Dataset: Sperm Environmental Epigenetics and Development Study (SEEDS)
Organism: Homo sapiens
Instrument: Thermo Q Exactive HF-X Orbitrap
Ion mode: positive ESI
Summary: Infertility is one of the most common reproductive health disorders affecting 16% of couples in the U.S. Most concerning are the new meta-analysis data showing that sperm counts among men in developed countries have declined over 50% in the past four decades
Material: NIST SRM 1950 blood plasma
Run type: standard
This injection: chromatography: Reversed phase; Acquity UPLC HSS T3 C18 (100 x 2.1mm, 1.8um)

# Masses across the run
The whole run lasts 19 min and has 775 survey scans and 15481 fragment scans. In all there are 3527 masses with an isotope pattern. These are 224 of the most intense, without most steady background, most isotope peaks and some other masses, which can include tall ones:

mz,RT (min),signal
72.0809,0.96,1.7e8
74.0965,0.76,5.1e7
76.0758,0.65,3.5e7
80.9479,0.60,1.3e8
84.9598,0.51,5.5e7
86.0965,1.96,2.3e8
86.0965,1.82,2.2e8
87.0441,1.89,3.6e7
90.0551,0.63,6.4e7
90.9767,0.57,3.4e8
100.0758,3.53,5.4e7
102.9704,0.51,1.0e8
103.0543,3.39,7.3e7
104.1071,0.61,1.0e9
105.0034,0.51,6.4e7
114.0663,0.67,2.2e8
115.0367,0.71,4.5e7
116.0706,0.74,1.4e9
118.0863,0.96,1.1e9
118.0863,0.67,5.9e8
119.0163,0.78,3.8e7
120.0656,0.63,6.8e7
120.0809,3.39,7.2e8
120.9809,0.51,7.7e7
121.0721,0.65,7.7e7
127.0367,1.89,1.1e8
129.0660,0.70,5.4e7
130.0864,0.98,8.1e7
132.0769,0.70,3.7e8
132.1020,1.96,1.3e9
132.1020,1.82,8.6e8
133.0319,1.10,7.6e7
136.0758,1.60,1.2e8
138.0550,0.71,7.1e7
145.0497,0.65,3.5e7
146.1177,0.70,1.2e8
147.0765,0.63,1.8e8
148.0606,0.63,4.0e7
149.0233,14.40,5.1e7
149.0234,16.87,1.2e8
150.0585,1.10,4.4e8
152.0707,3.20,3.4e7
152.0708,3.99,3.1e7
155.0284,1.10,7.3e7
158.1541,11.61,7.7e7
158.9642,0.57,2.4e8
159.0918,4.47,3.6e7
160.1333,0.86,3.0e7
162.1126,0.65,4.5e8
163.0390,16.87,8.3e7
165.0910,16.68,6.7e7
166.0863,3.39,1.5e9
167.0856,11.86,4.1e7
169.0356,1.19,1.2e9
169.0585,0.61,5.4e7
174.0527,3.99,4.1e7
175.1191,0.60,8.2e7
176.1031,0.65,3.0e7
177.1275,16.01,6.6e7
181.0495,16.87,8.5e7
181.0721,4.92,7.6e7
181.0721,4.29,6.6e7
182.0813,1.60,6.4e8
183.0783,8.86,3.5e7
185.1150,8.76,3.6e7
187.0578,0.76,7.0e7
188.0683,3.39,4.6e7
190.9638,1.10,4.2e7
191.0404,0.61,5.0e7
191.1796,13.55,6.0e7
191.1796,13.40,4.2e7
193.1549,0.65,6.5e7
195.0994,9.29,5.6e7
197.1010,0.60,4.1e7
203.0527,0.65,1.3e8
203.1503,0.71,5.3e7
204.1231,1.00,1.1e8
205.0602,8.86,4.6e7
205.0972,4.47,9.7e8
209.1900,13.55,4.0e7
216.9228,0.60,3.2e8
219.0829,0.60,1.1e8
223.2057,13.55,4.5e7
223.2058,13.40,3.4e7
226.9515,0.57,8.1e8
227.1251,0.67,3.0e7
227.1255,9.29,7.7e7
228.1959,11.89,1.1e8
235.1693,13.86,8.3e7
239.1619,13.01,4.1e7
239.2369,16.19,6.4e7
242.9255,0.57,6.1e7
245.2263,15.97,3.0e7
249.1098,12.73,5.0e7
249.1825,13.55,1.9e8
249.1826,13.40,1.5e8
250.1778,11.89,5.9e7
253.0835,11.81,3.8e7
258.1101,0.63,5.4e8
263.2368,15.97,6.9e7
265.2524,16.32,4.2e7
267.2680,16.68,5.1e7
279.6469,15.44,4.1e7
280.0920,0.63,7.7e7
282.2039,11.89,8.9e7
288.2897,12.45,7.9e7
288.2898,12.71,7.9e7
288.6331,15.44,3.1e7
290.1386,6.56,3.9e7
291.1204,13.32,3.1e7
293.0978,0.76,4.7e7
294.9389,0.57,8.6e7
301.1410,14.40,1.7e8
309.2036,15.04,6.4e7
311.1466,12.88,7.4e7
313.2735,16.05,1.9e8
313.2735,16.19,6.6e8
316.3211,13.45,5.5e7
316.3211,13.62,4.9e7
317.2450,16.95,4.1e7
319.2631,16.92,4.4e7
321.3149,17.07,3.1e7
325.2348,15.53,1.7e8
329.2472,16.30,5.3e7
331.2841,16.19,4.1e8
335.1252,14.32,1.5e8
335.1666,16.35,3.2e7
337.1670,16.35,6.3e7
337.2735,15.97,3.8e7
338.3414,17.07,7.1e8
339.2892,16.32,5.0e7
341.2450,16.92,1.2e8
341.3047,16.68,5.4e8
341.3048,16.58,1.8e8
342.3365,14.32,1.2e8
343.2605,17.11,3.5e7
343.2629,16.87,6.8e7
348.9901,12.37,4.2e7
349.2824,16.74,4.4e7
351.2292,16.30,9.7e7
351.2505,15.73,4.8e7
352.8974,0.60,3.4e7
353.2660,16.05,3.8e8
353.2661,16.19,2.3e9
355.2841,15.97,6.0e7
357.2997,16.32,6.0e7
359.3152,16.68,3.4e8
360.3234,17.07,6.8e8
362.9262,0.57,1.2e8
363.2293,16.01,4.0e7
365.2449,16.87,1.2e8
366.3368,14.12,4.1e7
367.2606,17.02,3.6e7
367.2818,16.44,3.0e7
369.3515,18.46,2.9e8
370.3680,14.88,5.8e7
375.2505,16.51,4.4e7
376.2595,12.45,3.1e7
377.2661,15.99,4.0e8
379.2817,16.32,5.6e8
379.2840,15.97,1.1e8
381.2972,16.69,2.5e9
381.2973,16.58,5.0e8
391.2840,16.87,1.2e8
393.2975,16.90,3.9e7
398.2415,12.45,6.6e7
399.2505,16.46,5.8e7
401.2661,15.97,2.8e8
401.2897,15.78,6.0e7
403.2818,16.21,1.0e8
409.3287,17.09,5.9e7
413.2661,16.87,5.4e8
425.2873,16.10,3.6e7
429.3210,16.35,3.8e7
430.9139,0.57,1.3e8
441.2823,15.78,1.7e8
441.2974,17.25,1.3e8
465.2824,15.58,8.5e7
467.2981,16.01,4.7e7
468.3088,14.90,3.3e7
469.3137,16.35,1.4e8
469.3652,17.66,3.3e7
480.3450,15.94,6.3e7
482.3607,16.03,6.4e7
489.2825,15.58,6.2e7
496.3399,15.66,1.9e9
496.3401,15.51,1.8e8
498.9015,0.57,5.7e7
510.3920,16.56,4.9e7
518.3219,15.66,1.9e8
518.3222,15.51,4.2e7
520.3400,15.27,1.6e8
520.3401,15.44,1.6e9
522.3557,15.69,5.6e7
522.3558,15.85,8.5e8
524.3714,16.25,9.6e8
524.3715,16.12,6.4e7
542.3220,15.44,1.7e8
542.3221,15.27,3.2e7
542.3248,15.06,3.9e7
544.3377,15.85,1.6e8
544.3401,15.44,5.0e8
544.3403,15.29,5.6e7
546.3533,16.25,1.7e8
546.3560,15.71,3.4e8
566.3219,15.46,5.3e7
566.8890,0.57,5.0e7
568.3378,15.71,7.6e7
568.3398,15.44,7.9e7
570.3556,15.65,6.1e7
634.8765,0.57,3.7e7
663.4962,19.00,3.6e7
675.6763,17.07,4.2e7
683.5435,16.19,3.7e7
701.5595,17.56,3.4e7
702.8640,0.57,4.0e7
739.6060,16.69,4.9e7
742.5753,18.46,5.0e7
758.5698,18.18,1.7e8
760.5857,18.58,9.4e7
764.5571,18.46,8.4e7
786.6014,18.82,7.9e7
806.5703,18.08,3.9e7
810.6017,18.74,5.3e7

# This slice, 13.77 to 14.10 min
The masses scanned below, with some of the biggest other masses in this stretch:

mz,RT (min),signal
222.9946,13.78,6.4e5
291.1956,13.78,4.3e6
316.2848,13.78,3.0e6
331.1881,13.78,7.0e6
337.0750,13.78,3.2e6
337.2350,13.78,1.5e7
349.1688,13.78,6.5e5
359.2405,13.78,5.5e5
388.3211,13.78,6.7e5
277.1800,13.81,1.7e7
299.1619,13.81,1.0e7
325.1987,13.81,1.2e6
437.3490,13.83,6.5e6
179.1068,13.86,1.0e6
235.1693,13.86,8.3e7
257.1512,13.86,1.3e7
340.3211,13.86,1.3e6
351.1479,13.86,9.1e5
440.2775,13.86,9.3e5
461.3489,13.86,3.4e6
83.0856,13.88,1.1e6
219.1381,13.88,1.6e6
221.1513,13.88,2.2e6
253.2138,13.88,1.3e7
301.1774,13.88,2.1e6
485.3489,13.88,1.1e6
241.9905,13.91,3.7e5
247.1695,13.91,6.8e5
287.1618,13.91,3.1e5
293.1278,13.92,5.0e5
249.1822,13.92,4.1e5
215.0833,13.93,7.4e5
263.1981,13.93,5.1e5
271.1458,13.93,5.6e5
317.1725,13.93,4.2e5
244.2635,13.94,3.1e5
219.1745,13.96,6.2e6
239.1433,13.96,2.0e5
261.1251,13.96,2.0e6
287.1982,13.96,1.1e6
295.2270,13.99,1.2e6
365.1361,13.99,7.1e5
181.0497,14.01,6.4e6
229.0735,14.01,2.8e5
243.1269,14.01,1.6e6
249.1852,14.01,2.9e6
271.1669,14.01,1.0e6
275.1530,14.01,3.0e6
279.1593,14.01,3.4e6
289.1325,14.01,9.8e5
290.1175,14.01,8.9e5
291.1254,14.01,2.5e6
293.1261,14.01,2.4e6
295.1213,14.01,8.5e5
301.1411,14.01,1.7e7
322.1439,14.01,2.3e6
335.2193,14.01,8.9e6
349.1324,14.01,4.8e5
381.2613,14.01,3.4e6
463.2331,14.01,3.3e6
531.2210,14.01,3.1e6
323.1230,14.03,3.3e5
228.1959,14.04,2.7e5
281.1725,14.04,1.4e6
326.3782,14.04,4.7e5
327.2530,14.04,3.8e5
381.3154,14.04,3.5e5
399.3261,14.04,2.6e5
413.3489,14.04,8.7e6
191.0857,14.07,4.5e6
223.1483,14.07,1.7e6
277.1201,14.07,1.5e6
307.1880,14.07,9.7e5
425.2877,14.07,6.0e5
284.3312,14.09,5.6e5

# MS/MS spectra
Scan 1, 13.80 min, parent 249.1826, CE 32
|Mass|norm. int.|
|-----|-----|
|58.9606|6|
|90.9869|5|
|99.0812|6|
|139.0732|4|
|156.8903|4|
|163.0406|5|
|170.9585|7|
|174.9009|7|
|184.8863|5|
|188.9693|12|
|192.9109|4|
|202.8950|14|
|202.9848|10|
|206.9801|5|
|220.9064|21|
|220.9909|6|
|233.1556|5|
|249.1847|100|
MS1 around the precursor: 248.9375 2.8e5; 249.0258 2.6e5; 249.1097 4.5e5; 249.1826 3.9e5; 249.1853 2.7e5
Reads as inorganic or metal-containing ion. (p = 0.80) The spectrum may be mixed.

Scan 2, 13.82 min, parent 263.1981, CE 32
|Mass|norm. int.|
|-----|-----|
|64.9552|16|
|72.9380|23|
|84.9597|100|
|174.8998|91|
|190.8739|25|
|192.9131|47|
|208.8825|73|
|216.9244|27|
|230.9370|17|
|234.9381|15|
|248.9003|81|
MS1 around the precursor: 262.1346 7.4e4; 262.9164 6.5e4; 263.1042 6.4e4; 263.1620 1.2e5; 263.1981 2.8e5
Reads as inorganic or metal-containing ion. (p = 0.80) The spectrum may be mixed.

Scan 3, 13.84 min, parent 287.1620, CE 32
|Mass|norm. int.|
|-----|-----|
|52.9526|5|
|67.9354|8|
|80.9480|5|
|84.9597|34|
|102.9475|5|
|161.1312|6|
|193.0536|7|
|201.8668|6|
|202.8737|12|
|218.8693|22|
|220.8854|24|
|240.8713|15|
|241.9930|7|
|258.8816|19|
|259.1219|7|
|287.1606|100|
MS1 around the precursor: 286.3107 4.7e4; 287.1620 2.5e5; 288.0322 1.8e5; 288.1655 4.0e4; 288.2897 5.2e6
Ion formula probably C16H24NaO3+. This ion alone may not settle the call. Much of the strong signal is not assigned to this ion.

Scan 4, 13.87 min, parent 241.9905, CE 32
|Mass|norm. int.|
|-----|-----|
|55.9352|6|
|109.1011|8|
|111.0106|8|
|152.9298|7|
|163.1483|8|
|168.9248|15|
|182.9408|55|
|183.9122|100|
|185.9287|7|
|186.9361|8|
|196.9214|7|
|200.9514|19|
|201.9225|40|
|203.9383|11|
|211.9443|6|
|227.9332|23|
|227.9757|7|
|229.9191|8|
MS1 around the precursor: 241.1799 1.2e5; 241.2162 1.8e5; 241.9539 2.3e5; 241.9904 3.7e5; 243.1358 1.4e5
Reads as inorganic or metal-containing ion. (p = 0.80)

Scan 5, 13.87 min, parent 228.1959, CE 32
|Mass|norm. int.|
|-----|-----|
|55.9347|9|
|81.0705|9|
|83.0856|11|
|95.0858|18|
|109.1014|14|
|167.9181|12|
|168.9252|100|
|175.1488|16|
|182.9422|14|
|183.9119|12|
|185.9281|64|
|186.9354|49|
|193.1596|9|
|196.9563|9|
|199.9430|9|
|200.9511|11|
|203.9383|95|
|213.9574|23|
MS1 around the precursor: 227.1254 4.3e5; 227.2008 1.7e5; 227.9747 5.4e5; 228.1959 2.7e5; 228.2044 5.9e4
Ion formula probably C13H26NO2+. The call may need more than this one scan. Much of the strong signal is not assigned to this ion. The spectrum may be mixed.

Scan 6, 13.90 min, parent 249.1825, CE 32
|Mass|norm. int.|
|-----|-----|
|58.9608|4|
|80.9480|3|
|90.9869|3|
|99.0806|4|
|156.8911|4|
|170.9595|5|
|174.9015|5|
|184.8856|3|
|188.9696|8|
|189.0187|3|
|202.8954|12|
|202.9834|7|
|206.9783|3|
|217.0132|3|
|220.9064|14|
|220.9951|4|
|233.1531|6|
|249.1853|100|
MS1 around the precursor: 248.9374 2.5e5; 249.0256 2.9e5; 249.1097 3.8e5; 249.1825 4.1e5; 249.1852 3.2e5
Reads as inorganic or metal-containing ion. (p = 0.80) The spectrum may be mixed.

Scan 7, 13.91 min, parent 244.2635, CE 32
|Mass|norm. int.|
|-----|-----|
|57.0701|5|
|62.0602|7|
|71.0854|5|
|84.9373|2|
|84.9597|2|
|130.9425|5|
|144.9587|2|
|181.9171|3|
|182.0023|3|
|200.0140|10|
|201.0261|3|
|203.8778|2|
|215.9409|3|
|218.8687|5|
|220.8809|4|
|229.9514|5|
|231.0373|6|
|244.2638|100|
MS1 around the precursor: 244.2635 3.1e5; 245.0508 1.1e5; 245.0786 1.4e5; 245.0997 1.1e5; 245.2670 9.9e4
C15H34NO+; most likely C15H33NO as [M+H]+. No structure assigned. The spectrum may be mixed.

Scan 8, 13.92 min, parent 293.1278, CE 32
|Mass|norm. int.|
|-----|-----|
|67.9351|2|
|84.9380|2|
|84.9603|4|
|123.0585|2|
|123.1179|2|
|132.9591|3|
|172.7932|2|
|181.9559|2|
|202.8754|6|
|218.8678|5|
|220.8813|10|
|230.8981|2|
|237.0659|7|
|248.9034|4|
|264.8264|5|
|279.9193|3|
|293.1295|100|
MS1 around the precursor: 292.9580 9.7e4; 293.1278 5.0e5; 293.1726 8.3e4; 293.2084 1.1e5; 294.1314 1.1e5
Reads as inorganic or metal-containing ion. (p = 0.80)

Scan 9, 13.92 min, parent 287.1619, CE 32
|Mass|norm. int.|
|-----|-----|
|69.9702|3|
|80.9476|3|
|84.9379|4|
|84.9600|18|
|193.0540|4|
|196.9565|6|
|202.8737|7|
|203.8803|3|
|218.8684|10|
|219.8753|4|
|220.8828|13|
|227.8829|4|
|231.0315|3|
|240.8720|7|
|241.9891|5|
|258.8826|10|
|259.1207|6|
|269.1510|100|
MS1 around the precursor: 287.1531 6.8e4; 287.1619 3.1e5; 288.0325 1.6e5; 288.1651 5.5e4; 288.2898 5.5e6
Neutral losses: H2O to 269.1510. No confident formula. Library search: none.

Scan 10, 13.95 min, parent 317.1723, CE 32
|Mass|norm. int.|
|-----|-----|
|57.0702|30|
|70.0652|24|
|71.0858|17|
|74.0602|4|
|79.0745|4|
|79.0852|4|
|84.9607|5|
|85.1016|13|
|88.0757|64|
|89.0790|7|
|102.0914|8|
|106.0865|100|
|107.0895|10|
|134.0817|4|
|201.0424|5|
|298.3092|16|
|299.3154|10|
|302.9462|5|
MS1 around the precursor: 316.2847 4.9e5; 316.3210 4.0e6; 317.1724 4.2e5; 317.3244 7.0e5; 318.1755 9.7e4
By mass alone: 106.0865 C4H12NO2+, 102.0914 C5H12NO+, 88.0757 C4H10NO+, 85.1016 C6H13+, 71.0858 C5H11+, 70.0652 C4H8N+, 57.0702 C4H9+. Commonly read as 70.0652 (proline immonium), though other structures fit. No confident formula. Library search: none. The spectrum may be mixed.

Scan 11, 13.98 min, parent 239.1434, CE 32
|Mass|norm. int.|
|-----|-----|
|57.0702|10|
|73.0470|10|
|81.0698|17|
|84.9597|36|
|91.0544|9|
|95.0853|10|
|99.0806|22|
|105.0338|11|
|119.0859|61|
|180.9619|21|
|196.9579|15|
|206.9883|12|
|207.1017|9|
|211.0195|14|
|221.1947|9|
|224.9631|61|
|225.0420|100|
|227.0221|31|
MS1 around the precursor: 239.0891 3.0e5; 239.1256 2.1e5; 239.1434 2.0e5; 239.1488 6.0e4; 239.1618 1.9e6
By mass alone: 119.0859 C9H11+, 95.0853 C7H11+, 91.0544 C7H7+, 81.0698 C6H9+, 57.0702 C4H9+. No confident formula. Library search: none. The spectrum may be mixed.

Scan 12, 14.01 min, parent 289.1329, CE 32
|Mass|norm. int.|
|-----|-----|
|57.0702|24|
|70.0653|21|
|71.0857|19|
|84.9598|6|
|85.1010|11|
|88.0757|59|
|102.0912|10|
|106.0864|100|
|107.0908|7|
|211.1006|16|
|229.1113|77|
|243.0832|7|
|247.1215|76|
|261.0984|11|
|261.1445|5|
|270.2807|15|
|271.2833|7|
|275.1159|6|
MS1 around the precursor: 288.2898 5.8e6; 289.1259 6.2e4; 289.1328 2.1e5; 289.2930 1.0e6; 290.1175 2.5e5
Neutral losses: C2H2O to 247.1215, C2H4O2 to 229.1113. By mass alone: 106.0864 C4H12NO2+, 102.0912 C5H12NO+, 88.0757 C4H10NO+, 85.1010 C6H13+, 71.0857 C5H11+, 70.0653 C4H8N+, 57.0702 C4H9+. Commonly read as 70.0653 (proline immonium), though other structures fit. No confident formula. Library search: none. The spectrum may be mixed.

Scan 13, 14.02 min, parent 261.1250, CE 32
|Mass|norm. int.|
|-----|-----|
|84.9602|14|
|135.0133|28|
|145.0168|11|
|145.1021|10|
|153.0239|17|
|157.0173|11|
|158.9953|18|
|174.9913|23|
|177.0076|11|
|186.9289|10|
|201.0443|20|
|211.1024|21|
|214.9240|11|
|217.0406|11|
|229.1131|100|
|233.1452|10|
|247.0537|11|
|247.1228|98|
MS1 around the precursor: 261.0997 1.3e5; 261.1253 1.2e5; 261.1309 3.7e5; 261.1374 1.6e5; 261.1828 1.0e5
No confident formula. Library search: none. The spectrum may be mixed.

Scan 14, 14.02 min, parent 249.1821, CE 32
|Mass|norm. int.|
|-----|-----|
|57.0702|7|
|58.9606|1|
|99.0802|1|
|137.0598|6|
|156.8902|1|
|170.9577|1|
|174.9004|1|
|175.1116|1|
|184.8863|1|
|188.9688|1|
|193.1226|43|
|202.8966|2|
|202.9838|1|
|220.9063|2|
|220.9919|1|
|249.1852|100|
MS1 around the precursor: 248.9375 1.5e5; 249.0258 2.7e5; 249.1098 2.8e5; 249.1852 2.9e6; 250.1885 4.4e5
Reads as inorganic or metal-containing ion. This scan alone may not settle the call. (p = 0.78)

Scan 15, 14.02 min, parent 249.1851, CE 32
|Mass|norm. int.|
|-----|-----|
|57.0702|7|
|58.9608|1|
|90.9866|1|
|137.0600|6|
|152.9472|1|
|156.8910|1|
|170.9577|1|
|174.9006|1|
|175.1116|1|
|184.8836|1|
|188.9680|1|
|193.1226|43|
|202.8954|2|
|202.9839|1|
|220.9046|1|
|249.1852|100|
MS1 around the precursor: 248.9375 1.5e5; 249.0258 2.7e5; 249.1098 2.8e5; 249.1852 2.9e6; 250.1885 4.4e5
Likely 3',5'-Bis(tert-butyl)-4'-hydroxyacetophenone, CC(=O)c1cc(C(C)(C)C)c(O)c(C(C)(C)C)c1 (C16H24O2, [M+H]+). (p = 0.75).
Peaks:
- m/z 57.0702 C4H9+ (*C(C)(C)C)
- m/z 137.0600 C8H9O2+
- m/z 193.1226 C12H17O2+ (*c1cc(C(C)=O)cc(C(C)(C)C)c1O)
- m/z 249.1852 precursor
Chance of each structure for C16H24O2 [M+H]+:
- 3',5'-Bis(tert-butyl)-4'-hydroxyacetophenone, CC(=O)c1cc(C(C)(C)C)c(O)c(C(C)(C)C)c1: 75%
- 1-(3,5-ditert-butyl-2-hydroxyphenyl)ethanone, CC(=O)c1cc(C(C)(C)C)cc(C(C)(C)C)c1O: 3%
- 7-tert-butyl-2,2,8-trimethyl-3,4-dihydrochromen-6-ol, Cc1c2c(cc(O)c1C(C)(C)C)CCC(C)(C)O2: 3%
- other: 19%

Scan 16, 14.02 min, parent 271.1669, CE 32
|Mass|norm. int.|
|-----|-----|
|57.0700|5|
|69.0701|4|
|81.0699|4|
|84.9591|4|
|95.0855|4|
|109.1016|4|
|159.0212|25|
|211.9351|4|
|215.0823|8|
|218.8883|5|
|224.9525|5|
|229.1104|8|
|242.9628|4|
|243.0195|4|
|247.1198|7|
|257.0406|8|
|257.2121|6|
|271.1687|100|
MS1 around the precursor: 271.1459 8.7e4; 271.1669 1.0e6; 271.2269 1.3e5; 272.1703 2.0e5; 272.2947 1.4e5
Appears at about the same time as scan 15, and the two masses fit one molecule, C16H24O2, as [M+H]+ there and [M+Na]+ here. The ion is then C16H24NaO2+.

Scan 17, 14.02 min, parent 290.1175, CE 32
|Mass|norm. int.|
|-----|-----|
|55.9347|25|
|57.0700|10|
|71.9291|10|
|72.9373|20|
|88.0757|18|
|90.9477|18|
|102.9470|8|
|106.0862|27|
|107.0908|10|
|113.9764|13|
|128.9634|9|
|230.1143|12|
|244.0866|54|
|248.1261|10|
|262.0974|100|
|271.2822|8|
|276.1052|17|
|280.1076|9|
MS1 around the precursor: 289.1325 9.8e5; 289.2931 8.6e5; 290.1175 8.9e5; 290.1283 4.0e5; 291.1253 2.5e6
Reads as iron adduct ion (FeC12H26O4+). (p = 0.68)

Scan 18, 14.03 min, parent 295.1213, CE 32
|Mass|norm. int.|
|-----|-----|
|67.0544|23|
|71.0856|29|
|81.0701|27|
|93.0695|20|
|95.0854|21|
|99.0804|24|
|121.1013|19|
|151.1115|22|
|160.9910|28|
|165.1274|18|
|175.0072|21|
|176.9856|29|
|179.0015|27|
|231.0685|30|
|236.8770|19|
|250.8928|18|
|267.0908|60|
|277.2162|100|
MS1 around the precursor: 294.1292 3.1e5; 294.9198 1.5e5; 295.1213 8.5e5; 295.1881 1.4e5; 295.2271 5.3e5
Neutral losses: C2H4 to 267.0908. By mass alone: 165.1274 C11H17O+, 151.1115 C10H15O+, 121.1013 C9H13+, 99.0804 C6H11O+, 95.0854 C7H11+, 93.0695 C7H9+, 81.0701 C6H9+, 71.0856 C5H11+, 67.0544 C5H7+. No confident formula. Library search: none. The spectrum may be mixed.

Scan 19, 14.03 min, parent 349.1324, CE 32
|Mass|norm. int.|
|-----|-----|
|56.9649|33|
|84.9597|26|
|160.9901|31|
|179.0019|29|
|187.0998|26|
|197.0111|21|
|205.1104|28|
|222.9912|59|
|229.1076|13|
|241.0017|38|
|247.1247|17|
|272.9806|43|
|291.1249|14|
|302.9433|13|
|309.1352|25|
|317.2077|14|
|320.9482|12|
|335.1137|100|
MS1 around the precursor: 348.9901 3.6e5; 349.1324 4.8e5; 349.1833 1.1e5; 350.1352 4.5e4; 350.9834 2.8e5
Reads as calcium adduct ion (CaC14H28NO4Cl+). (p = 0.51) The spectrum may be mixed.

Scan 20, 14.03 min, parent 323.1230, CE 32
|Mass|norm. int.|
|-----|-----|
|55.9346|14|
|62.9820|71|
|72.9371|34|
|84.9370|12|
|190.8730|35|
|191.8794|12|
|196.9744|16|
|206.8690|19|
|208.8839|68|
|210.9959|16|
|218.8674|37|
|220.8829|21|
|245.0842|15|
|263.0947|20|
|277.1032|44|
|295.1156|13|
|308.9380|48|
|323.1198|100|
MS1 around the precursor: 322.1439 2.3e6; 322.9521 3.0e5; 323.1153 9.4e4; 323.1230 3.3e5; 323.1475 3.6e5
No confident formula. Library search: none. The spectrum may be mixed.

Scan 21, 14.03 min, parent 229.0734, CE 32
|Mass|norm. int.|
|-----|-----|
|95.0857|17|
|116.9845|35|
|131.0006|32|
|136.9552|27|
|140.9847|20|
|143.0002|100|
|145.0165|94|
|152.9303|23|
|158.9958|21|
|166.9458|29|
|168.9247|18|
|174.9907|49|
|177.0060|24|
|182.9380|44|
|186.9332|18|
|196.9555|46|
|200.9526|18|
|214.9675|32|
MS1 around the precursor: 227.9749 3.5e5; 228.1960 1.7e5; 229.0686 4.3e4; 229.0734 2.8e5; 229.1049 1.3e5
By mass alone: 95.0857 C7H11+. No confident formula. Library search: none. The spectrum may be mixed.

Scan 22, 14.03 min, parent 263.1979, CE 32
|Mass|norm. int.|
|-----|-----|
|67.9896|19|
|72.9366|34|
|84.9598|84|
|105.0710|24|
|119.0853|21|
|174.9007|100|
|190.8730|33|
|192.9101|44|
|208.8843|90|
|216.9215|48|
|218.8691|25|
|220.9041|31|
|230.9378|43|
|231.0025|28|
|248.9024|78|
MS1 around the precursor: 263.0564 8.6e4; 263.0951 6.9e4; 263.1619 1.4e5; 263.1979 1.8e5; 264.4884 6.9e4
Reads as inorganic or metal-containing ion. (p = 0.80) The spectrum may be mixed.

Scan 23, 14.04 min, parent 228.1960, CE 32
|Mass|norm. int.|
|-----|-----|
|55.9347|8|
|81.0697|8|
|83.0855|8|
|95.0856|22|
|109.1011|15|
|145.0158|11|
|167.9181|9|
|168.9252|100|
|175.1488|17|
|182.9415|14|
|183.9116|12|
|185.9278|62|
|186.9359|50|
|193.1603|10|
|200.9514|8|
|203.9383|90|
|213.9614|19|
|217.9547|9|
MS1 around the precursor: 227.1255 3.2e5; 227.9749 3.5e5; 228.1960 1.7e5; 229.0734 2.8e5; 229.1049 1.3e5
Ion formula probably C13H26NO2+. The call may need more than this one scan. Much of the strong signal is not assigned to this ion. The spectrum may be mixed.

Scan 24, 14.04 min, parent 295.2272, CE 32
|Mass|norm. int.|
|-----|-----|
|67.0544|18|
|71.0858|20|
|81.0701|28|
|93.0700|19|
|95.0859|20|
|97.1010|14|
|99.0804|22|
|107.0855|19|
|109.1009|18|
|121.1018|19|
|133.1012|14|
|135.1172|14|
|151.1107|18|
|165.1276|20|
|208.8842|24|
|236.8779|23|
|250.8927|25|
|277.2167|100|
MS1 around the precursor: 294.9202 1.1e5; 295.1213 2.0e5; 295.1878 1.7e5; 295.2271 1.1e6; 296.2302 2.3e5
Tentative: FA 18:3;O (C18H30O3, [M+H]+).
Peaks:
- m/z 67.0544 C5H7+
- m/z 71.0858 C5H11+
- m/z 81.0701 C6H9+
- m/z 93.0700 C7H9+
- m/z 95.0859 C7H11+
- m/z 97.1010 C7H13+
- m/z 99.0804 C6H11O+
- m/z 107.0855 C8H11+
- m/z 109.1009 C8H13+
- m/z 121.1018 C9H13+
- m/z 133.1012 C10H13+
- m/z 135.1172 C10H15+
- m/z 165.1276 C11H17O+
- m/z 277.2167 C18H29O2+

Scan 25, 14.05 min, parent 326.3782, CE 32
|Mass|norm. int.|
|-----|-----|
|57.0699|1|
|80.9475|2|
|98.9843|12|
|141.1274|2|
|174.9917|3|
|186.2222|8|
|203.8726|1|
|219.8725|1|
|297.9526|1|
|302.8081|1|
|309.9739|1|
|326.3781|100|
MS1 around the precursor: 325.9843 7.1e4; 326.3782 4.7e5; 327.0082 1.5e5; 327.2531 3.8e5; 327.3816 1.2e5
Composition C22H48N+; not identified further.

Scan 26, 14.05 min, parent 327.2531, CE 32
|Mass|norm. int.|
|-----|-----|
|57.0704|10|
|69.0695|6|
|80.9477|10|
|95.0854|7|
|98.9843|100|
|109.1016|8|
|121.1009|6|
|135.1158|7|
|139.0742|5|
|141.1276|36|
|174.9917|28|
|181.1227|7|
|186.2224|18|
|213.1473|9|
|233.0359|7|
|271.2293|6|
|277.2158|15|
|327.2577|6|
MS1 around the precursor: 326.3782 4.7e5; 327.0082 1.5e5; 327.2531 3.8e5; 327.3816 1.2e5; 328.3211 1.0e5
Ion formula probably C19H35O4+. The call may need more than this one scan.

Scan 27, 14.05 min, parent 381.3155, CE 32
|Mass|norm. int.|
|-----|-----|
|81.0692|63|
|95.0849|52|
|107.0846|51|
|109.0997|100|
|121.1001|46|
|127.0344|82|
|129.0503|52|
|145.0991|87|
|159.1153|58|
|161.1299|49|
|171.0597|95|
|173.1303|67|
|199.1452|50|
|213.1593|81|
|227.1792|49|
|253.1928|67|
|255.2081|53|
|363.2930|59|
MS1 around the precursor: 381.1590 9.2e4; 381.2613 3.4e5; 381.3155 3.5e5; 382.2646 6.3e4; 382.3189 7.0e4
Composition C27H41O+; not identified further. This ion alone may not settle the call. The spectrum may be mixed.

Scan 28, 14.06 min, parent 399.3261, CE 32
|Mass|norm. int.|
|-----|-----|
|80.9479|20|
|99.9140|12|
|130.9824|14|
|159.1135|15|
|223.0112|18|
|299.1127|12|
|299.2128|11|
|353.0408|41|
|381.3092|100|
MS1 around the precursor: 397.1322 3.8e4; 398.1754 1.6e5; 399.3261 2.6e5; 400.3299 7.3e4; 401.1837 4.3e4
Composition C27H43O2+; not identified further. This scan alone may not settle the call. Much of the strong signal is not assigned to this ion.

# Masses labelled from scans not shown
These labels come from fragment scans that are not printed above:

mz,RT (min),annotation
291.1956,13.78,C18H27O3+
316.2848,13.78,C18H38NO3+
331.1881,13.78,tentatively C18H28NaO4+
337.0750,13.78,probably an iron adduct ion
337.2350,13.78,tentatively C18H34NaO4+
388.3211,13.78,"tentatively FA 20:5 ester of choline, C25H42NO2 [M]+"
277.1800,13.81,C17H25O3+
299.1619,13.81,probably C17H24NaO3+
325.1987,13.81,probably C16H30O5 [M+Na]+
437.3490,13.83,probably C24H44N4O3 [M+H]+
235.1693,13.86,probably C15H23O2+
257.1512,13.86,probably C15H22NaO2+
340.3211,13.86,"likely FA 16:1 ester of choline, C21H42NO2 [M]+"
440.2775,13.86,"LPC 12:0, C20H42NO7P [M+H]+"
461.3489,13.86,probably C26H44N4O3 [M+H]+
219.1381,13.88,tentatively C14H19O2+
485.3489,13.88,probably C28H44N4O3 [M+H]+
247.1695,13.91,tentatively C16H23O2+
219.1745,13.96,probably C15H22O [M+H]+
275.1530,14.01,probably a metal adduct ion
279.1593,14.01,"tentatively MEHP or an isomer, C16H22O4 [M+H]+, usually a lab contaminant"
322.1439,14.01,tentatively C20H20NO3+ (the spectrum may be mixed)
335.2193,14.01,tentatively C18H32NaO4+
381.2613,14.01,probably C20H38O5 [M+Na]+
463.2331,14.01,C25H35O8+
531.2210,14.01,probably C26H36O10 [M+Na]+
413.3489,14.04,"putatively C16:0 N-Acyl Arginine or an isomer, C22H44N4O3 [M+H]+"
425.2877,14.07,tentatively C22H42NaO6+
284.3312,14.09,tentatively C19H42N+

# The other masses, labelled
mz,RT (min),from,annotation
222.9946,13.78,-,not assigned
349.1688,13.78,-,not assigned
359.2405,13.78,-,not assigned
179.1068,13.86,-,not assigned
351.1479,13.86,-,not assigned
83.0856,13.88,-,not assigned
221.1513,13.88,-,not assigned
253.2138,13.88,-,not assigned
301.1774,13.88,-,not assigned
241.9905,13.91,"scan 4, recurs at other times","probably an inorganic or metal-containing ion (perhaps background, or a peak's tail)"
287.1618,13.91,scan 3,tentatively C16H24NaO3+ (the spectrum may be mixed)
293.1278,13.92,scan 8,probably an inorganic or metal-containing ion
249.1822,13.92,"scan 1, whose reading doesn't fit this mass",not assigned
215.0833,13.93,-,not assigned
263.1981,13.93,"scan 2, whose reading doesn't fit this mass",not assigned
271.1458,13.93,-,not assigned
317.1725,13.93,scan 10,not assigned
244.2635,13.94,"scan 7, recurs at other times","probably C15H33NO [M+H]+ (the spectrum may be mixed) (perhaps background, or a peak's tail)"
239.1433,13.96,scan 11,not assigned
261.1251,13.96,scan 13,not assigned
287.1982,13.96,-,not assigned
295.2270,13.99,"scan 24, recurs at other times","tentatively FA 18:3;O or an isomer, C18H30O3 [M+H]+ (perhaps background, or a peak's tail)"
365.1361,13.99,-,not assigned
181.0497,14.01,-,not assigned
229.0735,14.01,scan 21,not assigned
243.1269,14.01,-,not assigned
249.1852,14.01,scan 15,"likely 3',5'-Bis(tert-butyl)-4'-hydroxyacetophenone, C16H24O2 [M+H]+, usually a lab contaminant"
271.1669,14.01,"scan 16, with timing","probably [M+Na]+ of the molecule that gives 249.1852 (likely 3',5'-Bis(tert-butyl)-4'-hydroxyacetophenone), usually a lab contaminant"
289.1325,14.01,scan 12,not assigned
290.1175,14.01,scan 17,probably an iron adduct ion
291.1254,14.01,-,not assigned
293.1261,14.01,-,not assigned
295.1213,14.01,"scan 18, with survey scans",probably an isotope peak of 293.1261
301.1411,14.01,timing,"probably [M+Na]+ of the molecule that gives 279.1593 (tentatively MEHP or an isomer), usually a lab contaminant"
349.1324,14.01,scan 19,probably a calcium adduct ion
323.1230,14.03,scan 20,not assigned
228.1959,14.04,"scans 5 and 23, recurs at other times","tentatively C13H26NO2+ (the spectrum may be mixed) (perhaps background, or a peak's tail)"
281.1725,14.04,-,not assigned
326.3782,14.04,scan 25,probably C22H48N+
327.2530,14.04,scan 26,tentatively C19H35O4+
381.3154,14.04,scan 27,probably C27H41O+ (the spectrum may be mixed)
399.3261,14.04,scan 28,probably C27H43O2+ (the spectrum may be mixed)
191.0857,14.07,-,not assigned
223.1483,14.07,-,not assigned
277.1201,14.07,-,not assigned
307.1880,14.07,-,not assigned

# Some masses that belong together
- At 14.01 min, 2 masses probably come from one molecule, likely 3',5'-Bis(tert-butyl)-4'-hydroxyacetophenone (C16H24O2), usually a lab contaminant: 249.1852 [M+H]+ and 271.1669 [M+Na]+.
- At 14.01 min, 2 masses probably come from one molecule, tentatively MEHP or an isomer (C16H22O4), usually a lab contaminant: 279.1593 [M+H]+ and 301.1411 [M+Na]+.